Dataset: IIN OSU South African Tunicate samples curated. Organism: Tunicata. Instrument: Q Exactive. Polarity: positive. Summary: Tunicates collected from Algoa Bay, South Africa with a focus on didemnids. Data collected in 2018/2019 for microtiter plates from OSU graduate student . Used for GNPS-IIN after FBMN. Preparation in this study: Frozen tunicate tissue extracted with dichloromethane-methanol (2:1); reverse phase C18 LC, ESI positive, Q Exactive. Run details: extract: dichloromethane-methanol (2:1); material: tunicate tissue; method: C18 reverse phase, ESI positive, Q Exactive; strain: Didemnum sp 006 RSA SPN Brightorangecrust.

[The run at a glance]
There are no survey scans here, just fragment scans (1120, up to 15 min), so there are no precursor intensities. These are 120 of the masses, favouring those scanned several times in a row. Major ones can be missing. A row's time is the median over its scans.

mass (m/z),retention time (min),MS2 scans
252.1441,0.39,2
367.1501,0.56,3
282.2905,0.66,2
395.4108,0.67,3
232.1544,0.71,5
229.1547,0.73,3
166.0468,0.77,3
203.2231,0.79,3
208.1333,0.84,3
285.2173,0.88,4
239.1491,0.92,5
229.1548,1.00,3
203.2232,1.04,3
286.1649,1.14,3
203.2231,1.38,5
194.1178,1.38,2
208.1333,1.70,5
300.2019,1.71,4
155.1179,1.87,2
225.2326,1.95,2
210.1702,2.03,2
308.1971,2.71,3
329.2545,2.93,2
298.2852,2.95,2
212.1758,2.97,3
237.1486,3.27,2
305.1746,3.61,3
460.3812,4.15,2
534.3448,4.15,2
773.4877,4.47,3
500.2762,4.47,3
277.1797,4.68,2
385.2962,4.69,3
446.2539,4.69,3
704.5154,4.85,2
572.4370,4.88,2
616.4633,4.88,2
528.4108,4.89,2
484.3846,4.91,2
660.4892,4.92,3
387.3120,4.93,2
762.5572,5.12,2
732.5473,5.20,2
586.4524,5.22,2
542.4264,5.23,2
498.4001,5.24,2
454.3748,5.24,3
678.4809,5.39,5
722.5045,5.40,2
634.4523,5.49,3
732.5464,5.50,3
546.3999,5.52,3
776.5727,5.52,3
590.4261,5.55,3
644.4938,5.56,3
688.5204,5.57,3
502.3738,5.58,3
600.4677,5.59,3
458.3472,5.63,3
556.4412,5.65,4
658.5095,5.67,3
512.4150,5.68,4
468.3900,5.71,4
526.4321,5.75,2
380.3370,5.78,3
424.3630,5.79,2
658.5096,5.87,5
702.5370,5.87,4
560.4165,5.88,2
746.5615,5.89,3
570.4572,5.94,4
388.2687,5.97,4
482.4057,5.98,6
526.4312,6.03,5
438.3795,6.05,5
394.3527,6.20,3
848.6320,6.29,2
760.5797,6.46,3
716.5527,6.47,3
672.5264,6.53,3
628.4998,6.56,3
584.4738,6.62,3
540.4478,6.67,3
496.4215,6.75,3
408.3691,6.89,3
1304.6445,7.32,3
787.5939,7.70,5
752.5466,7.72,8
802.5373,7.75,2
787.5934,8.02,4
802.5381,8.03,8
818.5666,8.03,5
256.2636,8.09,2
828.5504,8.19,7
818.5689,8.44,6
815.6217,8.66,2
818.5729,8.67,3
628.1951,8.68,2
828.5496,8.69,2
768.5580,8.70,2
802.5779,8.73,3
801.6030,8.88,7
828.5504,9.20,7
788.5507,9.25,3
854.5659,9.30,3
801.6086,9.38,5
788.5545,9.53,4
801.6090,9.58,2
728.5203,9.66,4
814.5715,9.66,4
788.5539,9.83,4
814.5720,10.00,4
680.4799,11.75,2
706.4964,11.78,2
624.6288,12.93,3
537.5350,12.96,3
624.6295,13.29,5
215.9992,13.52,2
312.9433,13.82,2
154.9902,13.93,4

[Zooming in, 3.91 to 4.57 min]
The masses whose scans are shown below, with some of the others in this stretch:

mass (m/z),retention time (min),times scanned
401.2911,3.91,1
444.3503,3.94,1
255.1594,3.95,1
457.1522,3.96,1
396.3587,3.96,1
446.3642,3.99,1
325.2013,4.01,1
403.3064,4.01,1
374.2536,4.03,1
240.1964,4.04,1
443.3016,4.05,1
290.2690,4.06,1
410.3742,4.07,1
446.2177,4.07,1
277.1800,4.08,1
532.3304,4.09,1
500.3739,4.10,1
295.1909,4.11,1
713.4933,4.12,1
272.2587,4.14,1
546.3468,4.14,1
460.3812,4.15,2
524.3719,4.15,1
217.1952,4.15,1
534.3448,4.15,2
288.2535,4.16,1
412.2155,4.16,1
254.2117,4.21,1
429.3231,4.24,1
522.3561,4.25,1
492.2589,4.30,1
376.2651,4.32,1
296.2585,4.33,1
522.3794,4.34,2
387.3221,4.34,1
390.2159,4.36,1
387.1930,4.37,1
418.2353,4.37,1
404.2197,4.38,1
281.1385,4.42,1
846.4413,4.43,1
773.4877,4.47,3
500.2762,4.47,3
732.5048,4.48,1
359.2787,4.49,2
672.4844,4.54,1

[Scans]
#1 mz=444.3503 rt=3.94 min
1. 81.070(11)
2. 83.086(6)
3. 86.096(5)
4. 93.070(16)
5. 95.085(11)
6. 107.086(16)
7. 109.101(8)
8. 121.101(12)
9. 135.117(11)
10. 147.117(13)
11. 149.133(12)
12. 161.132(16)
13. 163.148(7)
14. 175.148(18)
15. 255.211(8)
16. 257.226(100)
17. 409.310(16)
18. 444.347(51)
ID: Best ion formula, uncertain: C28H46NO3+. This scan alone may not settle the call. Estimated probability 0.69.
Annotated peaks:
m/z 81.070 C6H9+
m/z 83.086 C6H11+
m/z 86.096 C5H12N+
m/z 93.070 C7H9+
m/z 95.085 C7H11+
m/z 107.086 C8H11+
m/z 109.101 C8H13+
m/z 121.101 C9H13+
m/z 135.117 C10H15+
m/z 147.117 C11H15+
m/z 149.133 C11H17+
m/z 161.132 C12H17+
m/z 163.148 C12H19+
m/z 175.148 C13H19+
m/z 255.211 C19H27+
m/z 257.226 C19H29+
m/z 409.310 C28H41O2+ (loss of H2O + NH3)
m/z 444.347 C28H46NO3+ (precursor)

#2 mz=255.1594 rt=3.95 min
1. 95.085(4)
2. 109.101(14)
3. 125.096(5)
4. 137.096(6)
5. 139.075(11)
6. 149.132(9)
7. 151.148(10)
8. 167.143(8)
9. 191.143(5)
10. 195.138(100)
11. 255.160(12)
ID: Composition C14H23O4+; not identified further. Estimated probability 0.99.
Annotated peaks:
m/z 95.085 C7H11+
m/z 109.101 C8H13+
m/z 125.096 C8H13O+
m/z 137.096 C9H13O+
m/z 139.075 C8H11O2+
m/z 149.132 C11H17+
m/z 151.148 C11H19+
m/z 167.143 C11H19O+ (loss of C3H4O3)
m/z 191.143 C13H19O+ (loss of CH2O2 + H2O)
m/z 195.138 C12H19O2+ (loss of C2H4O2)
m/z 255.160 C14H23O4+ (precursor)

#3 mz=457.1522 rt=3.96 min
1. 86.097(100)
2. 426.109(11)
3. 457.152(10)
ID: Precursor loses CH5N to 426.109. Small ions: 86.097 C5H12N+. Possible markers: 86.097 (leucine or isoleucine immonium). No formula scored well. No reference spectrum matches.

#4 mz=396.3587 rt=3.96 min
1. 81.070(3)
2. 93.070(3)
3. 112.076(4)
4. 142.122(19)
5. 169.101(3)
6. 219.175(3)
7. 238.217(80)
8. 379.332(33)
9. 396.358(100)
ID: Composition C23H46N3O2+; not identified further. Estimated probability 0.99.
Annotated peaks:
m/z 81.070 C6H9+
m/z 93.070 C7H9+
m/z 112.076 C6H10NO+
m/z 142.122 C8H16NO+
m/z 169.101 C13H13+
m/z 238.217 C15H28NO+
m/z 379.332 C23H43N2O2+ (loss of NH3)
m/z 396.358 C23H46N3O2+ (precursor)

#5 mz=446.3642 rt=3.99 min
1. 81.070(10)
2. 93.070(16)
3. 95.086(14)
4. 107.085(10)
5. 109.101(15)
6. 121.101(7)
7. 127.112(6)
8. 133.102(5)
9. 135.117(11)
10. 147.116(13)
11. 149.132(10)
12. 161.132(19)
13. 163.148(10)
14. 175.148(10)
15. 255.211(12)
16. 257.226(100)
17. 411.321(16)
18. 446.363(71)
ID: Composition C28H48NO3+; not identified further. Estimated probability 1.00. Likely class: Steroids and steroid derivatives.
Annotated peaks:
m/z 81.070 C6H9+
m/z 93.070 C7H9+
m/z 95.086 C7H11+
m/z 107.085 C8H11+
m/z 109.101 C8H13+
m/z 121.101 C9H13+
m/z 127.112 C8H15O+
m/z 133.102 C10H13+
m/z 135.117 C10H15+
m/z 147.116 C11H15+
m/z 149.132 C11H17+
m/z 161.132 C12H17+
m/z 163.148 C12H19+
m/z 175.148 C13H19+
m/z 255.211 C19H27+
m/z 257.226 C19H29+
m/z 446.363 C28H48NO3+ (precursor)

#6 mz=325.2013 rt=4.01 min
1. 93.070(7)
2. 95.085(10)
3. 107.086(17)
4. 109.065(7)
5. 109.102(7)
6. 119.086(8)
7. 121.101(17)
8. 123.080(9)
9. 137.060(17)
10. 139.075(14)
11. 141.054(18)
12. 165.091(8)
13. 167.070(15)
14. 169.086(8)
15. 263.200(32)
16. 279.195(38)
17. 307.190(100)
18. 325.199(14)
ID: Composition C18H29O5+; not identified further. Estimated probability 0.99.
Annotated peaks:
m/z 93.070 C7H9+
m/z 95.085 C7H11+
m/z 107.086 C8H11+
m/z 109.065 C7H9O+
m/z 109.102 C8H13+
m/z 119.086 C9H11+
m/z 121.101 C9H13+
m/z 123.080 C8H11O+
m/z 137.060 C8H9O2+
m/z 139.075 C8H11O2+
m/z 141.054 C7H9O3+
m/z 165.091 C10H13O2+
m/z 167.070 C9H11O3+
m/z 169.086 C9H13O3+
m/z 263.200 C17H27O2+ (loss of CH2O3)
m/z 279.195 C17H27O3+ (loss of CH2O2)
m/z 307.190 C18H27O4+ (loss of H2O)
m/z 325.199 C18H29O5+ (precursor)

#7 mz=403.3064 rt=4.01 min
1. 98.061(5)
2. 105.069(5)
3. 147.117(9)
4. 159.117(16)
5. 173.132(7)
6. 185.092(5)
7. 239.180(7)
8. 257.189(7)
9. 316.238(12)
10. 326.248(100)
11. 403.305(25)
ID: Candidate ion formulas, none certain: C23H39N4O2+, score 0.65. The first would be C23H38N4O2 as [M+H]+. Under C23H39N4O2+: fragment formulas: 326.248 C22H32NO+, 316.238 C19H30N3O+, 257.189 C18H25O+, 239.180 C18H23+, 173.132 C13H17+, 159.117 C12H15+, 147.117 C11H15+, 105.069 C8H9+, 98.061 C5H8NO+. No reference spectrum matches.

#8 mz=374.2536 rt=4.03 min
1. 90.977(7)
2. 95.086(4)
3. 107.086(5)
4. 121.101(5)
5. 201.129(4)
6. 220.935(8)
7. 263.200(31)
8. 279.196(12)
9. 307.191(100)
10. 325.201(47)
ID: Ion C19H36NO6+, likely [M+NH4]+ of C19H32O6; structure open. Estimated probability 0.91.
Annotated peaks:
m/z 95.086 C7H11+
m/z 107.086 C8H11+
m/z 121.101 C9H13+
m/z 263.200 C17H27O2+
m/z 279.196 C17H27O3+
m/z 307.191 C18H27O4+
m/z 325.201 C18H29O5+

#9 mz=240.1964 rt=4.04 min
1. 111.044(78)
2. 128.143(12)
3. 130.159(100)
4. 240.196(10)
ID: Ion C14H26NO2+, likely [M+H]+ of C14H25NO2; structure open. Estimated probability 0.92.
Structure candidates for C14H25NO2 [M+H]+, most likely first:
[5-[(octylamino)methyl]furan-2-yl]methanol, CCCCCCCCNCc1ccc(CO)o1: 45%
[5-[(dibutylamino)methyl]furan-2-yl]methanol, CCCCN(CCCC)Cc1ccc(CO)o1: 24%
[5-[[bis(2-methylpropyl)amino]methyl]furan-2-yl]methanol, CC(C)CN(Cc1ccc(CO)o1)CC(C)C: 4%
not listed: 27%
Annotated peaks:
m/z 111.044 C6H7O2+
m/z 128.143 C8H18N+
m/z 130.159 C8H20N+
m/z 240.196 C14H26NO2+ (precursor)

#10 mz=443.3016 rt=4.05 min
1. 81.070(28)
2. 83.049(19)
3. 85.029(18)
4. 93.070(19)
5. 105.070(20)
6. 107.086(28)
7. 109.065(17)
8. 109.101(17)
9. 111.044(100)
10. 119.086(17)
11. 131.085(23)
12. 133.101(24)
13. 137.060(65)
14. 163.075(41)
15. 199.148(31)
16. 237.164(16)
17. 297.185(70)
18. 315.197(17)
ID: Small ions: 133.101 C10H13+, 131.085 C10H11+, 119.086 C9H11+, 109.101 C8H13+, 107.086 C8H11+, 105.070 C8H9+, 93.070 C7H9+, 85.029 C4H5O2+, 83.049 C5H7O+, 81.070 C6H9+. Candidate ion formulas, none certain: C25H39N4O3+, score 0.21. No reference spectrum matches.

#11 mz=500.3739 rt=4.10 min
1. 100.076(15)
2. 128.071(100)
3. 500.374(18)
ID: Best ion formula, uncertain: C31H50NO4+. Estimated probability 0.60.
Annotated peaks:
m/z 100.076 C5H10NO+
m/z 128.071 C6H10NO2+
m/z 500.374 C31H50NO4+ (precursor)

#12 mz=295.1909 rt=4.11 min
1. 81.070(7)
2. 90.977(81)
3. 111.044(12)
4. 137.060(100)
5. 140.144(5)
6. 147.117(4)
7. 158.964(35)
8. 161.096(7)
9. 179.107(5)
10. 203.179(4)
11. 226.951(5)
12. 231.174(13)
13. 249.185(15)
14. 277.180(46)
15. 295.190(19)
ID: Ion C17H27O4+, likely [M+H]+ of C17H26O4; structure open. Estimated probability 0.80.
Annotated peaks:
m/z 81.070 C6H9+
m/z 111.044 C6H7O2+
m/z 137.060 C8H9O2+
m/z 147.117 C11H15+
m/z 161.096 C11H13O+
m/z 179.107 C11H15O2+
m/z 203.179 C15H23+ (loss of C2H4O4)
m/z 231.174 C16H23O+ (loss of CH2O2 + H2O)
m/z 249.185 C16H25O2+ (loss of CH2O2)
m/z 277.180 C17H25O3+ (loss of H2O)
m/z 295.190 C17H27O4+ (precursor)

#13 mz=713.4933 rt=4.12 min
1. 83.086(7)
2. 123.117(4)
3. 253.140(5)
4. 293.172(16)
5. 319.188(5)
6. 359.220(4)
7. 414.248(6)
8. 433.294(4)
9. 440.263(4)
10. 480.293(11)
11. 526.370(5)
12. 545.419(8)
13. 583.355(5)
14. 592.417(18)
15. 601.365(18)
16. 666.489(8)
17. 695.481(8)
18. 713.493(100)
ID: Precursor loses H2O to 695.481. Small ions: 123.117 C9H15+, 83.086 C6H11+. No formula scored well. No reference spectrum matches.

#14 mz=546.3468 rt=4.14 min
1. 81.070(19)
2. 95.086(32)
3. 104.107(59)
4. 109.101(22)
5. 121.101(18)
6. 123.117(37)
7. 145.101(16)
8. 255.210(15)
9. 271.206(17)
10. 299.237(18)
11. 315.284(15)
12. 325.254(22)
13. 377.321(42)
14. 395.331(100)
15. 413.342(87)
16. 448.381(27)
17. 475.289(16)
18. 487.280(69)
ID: Composition C28H52NO7S+; not identified further. Estimated probability 1.00. Likely class: Steroids and steroid derivatives.
Annotated peaks:
m/z 81.070 C6H9+
m/z 95.086 C7H11+
m/z 109.101 C8H13+
m/z 121.101 C9H13+
m/z 123.117 C9H15+
m/z 145.101 C11H13+
m/z 255.210 C19H27+
m/z 271.206 C19H27O+
m/z 299.237 C21H31O+
m/z 325.254 C20H37OS+
m/z 448.381 C28H50NO3+ (loss of H2O4S)
m/z 475.289 C28H43O4S+

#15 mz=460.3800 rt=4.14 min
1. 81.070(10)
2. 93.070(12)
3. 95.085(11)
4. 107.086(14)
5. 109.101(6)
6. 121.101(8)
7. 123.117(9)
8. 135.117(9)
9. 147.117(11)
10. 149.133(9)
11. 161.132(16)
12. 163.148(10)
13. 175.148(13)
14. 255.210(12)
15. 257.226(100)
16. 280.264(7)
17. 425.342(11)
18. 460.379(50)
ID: Best ion formula, uncertain: C29H50NO3+. Estimated probability 0.78.
Annotated peaks:
m/z 81.070 C6H9+
m/z 93.070 C7H9+
m/z 95.085 C7H11+
m/z 107.086 C8H11+
m/z 109.101 C8H13+
m/z 121.101 C9H13+
m/z 123.117 C9H15+
m/z 135.117 C10H15+
m/z 147.117 C11H15+
m/z 149.133 C11H17+
m/z 161.132 C12H17+
m/z 163.148 C12H19+
m/z 175.148 C13H19+
m/z 255.210 C19H27+
m/z 257.226 C19H29+
m/z 280.264 C18H34NO+
m/z 425.342 C29H45O2+ (loss of H2O + NH3)
m/z 460.379 C29H50NO3+ (precursor)

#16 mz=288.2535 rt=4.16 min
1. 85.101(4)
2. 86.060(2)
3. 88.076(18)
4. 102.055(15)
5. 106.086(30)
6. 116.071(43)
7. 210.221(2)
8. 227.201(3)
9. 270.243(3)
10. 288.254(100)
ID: [M+H]+ of C16H33NO3; a weak lead is 2-(dodecylamino)-3-hydroxybutanoic acid, CCCCCCCCCCCCNC(C(=O)O)C(C)O or something close to it. Estimated probability 0.56.
Annotated peaks:
m/z 85.101 C6H13+
m/z 86.060 C4H8NO+
m/z 88.076 C4H10NO+
m/z 102.055 C4H8NO2+
m/z 106.086 C4H12NO2+
m/z 116.071 C5H10NO2+
m/z 210.221 C14H28N+ (loss of C2H6O3)
m/z 227.201 C14H27O2+ (loss of C2H7NO)
m/z 270.243 C16H32NO2+ (loss of H2O)
m/z 288.254 C16H34NO3+ (precursor)

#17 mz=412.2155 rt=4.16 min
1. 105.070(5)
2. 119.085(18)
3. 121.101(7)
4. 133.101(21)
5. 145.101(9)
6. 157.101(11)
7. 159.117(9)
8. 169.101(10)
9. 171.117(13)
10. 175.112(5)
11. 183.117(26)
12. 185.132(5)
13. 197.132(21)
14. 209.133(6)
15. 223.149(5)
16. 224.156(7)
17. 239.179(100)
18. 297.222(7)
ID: Candidate ion formulas, none certain: C21H34NO5S+, score 0.71. Under C21H34NO5S+: peaks explained: 239.179 C18H23+, 223.149 C17H19+, 209.133 C16H17+, 197.132 C15H17+, 185.132 C14H17+, 183.117 C14H15+, 175.112 C12H15O+, 171.117 C13H15+, 169.101 C13H13+, 159.117 C12H15+, 157.101 C12H13+, 145.101 C11H13+, 133.101 C10H13+, 121.101 C9H13+, 119.085 C9H11+, 105.070 C8H9+. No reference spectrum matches.

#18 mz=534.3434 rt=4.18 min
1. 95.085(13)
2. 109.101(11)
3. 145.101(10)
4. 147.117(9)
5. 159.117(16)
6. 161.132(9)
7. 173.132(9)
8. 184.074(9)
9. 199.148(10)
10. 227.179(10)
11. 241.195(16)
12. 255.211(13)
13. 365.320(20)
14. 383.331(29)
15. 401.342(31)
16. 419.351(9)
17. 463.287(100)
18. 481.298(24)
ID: Ion C27H52NO7S+, likely [M+NH4]+ of C27H48O7S; structure open. Estimated probability 0.98. Likely class: Steroids and steroid derivatives.
Structure candidates for C27H48O7S [M+NH4]+, most likely first:
CC(CCCC(C)C1CCC2C3C(O)CC4CC(O)CCC4(C)C3CC(O)C12C)COS(=O)(=O)O (in silico): 13%
not listed: 87%
Annotated peaks:
m/z 95.085 C7H11+
m/z 109.101 C8H13+
m/z 145.101 C11H13+
m/z 147.117 C11H15+
m/z 159.117 C12H15+
m/z 161.132 C12H17+
m/z 173.132 C13H17+
m/z 199.148 C15H19+
m/z 227.179 C17H23+
m/z 241.195 C18H25+
m/z 255.211 C19H27+
m/z 463.287 C27H43O4S+
m/z 481.298 C27H45O5S+ (loss of 2 H2O + NH3)

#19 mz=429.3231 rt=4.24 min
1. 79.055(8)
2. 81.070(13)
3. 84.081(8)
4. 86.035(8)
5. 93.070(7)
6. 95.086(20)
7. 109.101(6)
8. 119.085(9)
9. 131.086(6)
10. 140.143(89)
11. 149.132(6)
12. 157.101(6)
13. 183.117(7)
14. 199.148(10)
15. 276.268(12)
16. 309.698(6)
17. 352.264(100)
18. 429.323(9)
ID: Candidate ion formulas, none certain: C25H41N4O2+, score 0.53. The first would be C25H40N4O2 as [M+H]+. Under C25H41N4O2+: fragments: 352.264 C24H34NO+, 276.268 C19H34N+, 199.148 C15H19+, 183.117 C14H15+, 157.101 C12H13+, 149.132 C11H17+, 140.143 C9H18N+, 131.086 C10H11+, 119.085 C9H11+, 109.101 C8H13+, 95.086 C7H11+, 93.070 C7H9+, 84.081 C5H10N+, 81.070 C6H9+, 79.055 C6H7+. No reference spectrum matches.

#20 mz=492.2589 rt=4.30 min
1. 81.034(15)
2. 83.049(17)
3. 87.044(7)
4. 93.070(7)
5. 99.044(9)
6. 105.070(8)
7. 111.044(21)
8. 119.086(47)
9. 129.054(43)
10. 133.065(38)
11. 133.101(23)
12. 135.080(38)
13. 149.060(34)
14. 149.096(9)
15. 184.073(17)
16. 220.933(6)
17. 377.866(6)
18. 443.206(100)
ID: Ion C26H38NO8+, likely [M+NH4]+ of C26H34O8; structure open. Estimated probability 0.85.
Annotated peaks:
m/z 81.034 C5H5O+
m/z 83.049 C5H7O+
m/z 87.044 C4H7O2+
m/z 93.070 C7H9+
m/z 99.044 C5H7O2+
m/z 105.070 C8H9+
m/z 111.044 C6H7O2+
m/z 119.086 C9H11+
m/z 129.054 C6H9O3+
m/z 133.065 C9H9O+
m/z 133.101 C10H13+
m/z 135.080 C9H11O+
m/z 149.060 C9H9O2+
m/z 149.096 C10H13O+
m/z 443.206 C25H31O7+

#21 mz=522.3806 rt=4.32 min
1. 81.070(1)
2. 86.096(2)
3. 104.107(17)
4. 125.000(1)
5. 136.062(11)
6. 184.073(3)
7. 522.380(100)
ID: Small ions: 104.107 C5H14NO+, 86.096 C5H12N+. Possible markers: 104.107 (choline). No formula scored well. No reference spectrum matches.

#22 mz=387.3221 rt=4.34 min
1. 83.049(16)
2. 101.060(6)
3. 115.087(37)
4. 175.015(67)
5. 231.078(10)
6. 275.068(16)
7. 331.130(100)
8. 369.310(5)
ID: Composition C21H43N2O4+; not identified further.

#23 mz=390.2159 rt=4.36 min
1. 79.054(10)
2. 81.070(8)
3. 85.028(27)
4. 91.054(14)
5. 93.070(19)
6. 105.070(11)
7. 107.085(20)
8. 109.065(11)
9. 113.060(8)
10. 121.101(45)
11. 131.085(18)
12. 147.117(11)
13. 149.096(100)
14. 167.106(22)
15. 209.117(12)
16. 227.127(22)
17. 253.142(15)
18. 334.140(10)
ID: Small ions: 147.117 C11H15+, 131.085 C10H11+, 121.101 C9H13+, 113.060 C6H9O2+, 109.065 C7H9O+, 107.085 C8H11+, 105.070 C8H9+, 93.070 C7H9+, 91.054 C7H7+, 85.028 C4H5O2+, 81.070 C6H9+, 79.054 C6H7+. No formula scored well. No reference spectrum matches.

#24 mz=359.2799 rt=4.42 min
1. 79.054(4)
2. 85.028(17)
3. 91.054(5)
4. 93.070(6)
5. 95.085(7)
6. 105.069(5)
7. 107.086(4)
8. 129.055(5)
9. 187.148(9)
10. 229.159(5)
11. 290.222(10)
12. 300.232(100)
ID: Small ions: 129.055 C6H9O3+, 95.085 C7H11+, 93.070 C7H9+, 85.028 C4H5O2+. Candidate ion formulas, none certain: C21H35N4O+, score 0.16. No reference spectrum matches.

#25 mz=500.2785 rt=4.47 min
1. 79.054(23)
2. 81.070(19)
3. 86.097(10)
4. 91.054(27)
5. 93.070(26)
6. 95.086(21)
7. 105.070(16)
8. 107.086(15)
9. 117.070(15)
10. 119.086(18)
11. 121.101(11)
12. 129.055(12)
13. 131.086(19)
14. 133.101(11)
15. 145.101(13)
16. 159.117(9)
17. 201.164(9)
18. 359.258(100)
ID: lysophosphatidylethanolamine; LPE 20:5; C25H42NO7P; [M+H]+. The chain is known only by its carbons and double bonds.
Annotated peaks:
m/z 79.054 C6H7+
m/z 81.070 C6H9+
m/z 91.054 C7H7+
m/z 93.070 C7H9+
m/z 95.086 C7H11+
m/z 105.070 C8H9+
m/z 107.086 C8H11+
m/z 117.070 C9H9+
m/z 119.086 C9H11+
m/z 121.101 C9H13+
m/z 129.055 C6H9O3+
m/z 131.086 C10H11+
m/z 133.101 C10H13+
m/z 145.101 C11H13+
m/z 159.117 C12H15+
m/z 201.164 C15H21+
m/z 359.258 C23H35O3+

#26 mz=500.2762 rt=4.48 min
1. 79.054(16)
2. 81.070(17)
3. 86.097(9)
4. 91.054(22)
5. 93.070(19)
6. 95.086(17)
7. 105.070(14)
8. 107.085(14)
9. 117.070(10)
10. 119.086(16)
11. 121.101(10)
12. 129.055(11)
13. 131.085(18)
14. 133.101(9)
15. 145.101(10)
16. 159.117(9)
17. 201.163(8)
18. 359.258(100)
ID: Level 3: LPE 20:5 | C25H42NO7P | [M+H]+.
Annotated peaks:
m/z 79.054 C6H7+
m/z 81.070 C6H9+
m/z 91.054 C7H7+
m/z 93.070 C7H9+
m/z 95.086 C7H11+
m/z 105.070 C8H9+
m/z 107.085 C8H11+
m/z 117.070 C9H9+
m/z 119.086 C9H11+
m/z 121.101 C9H13+
m/z 129.055 C6H9O3+
m/z 131.085 C10H11+
m/z 133.101 C10H13+
m/z 145.101 C11H13+
m/z 159.117 C12H15+
m/z 201.163 C15H21+
m/z 359.258 C23H35O3+

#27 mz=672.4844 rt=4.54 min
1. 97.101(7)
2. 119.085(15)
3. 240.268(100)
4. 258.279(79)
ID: Small ions: 119.085 C9H11+, 97.101 C7H13+. No formula scored well. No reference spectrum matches.

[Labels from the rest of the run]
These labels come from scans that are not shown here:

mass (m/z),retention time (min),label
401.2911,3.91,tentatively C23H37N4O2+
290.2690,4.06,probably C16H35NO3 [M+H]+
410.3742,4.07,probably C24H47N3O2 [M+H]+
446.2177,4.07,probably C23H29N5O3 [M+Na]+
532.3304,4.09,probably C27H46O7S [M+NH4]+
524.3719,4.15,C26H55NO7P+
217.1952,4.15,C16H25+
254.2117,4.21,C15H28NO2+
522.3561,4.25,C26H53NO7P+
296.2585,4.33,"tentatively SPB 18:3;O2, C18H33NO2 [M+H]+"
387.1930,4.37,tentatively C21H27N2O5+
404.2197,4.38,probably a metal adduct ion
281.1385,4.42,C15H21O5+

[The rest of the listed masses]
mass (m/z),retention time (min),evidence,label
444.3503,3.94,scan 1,tentatively C28H46NO3+
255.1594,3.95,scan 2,C14H23O4+
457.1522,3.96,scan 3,no label
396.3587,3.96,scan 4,C23H46N3O2+
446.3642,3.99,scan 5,C28H48NO3+
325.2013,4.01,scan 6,C18H29O5+
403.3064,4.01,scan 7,no label
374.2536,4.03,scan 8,probably C19H32O6 [M+NH4]+
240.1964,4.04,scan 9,probably C14H25NO2 [M+H]+
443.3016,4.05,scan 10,no label
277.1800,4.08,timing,probably [M+H-H2O]+ of the molecule that gives 295.1909 (C17H26O4)
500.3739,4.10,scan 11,tentatively C31H50NO4+
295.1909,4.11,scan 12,probably C17H26O4 [M+H]+
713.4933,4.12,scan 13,no label
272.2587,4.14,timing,probably [M+H-H2O]+ of the molecule that gives 290.2690 (C16H35NO3)
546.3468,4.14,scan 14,C28H52NO7S+
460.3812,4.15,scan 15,tentatively C29H50NO3+
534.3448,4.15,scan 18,probably C27H48O7S [M+NH4]+
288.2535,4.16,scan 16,"tentatively 2-(dodecylamino)-3-hydroxybutanoic acid or an isomer, C16H33NO3 [M+H]+"
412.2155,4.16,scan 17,no label
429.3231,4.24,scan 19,no label
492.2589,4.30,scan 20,probably C26H34O8 [M+NH4]+
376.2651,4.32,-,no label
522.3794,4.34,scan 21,no label
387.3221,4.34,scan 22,probably C21H43N2O4+
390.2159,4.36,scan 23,no label
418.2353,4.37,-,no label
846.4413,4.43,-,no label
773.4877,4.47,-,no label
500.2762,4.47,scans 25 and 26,"LPE 20:5, C25H42NO7P [M+H]+"
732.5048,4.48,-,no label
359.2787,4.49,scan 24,no label
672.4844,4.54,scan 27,no label

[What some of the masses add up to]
- At 4.06 min, 2 masses probably come from one molecule, C16H35NO3: 290.2690 [M+H]+ and 272.2587 [M+H-H2O]+.
- At 4.11 min, 2 masses probably come from one molecule, C17H26O4: 295.1909 [M+H]+ and 277.1800 [M+H-H2O]+.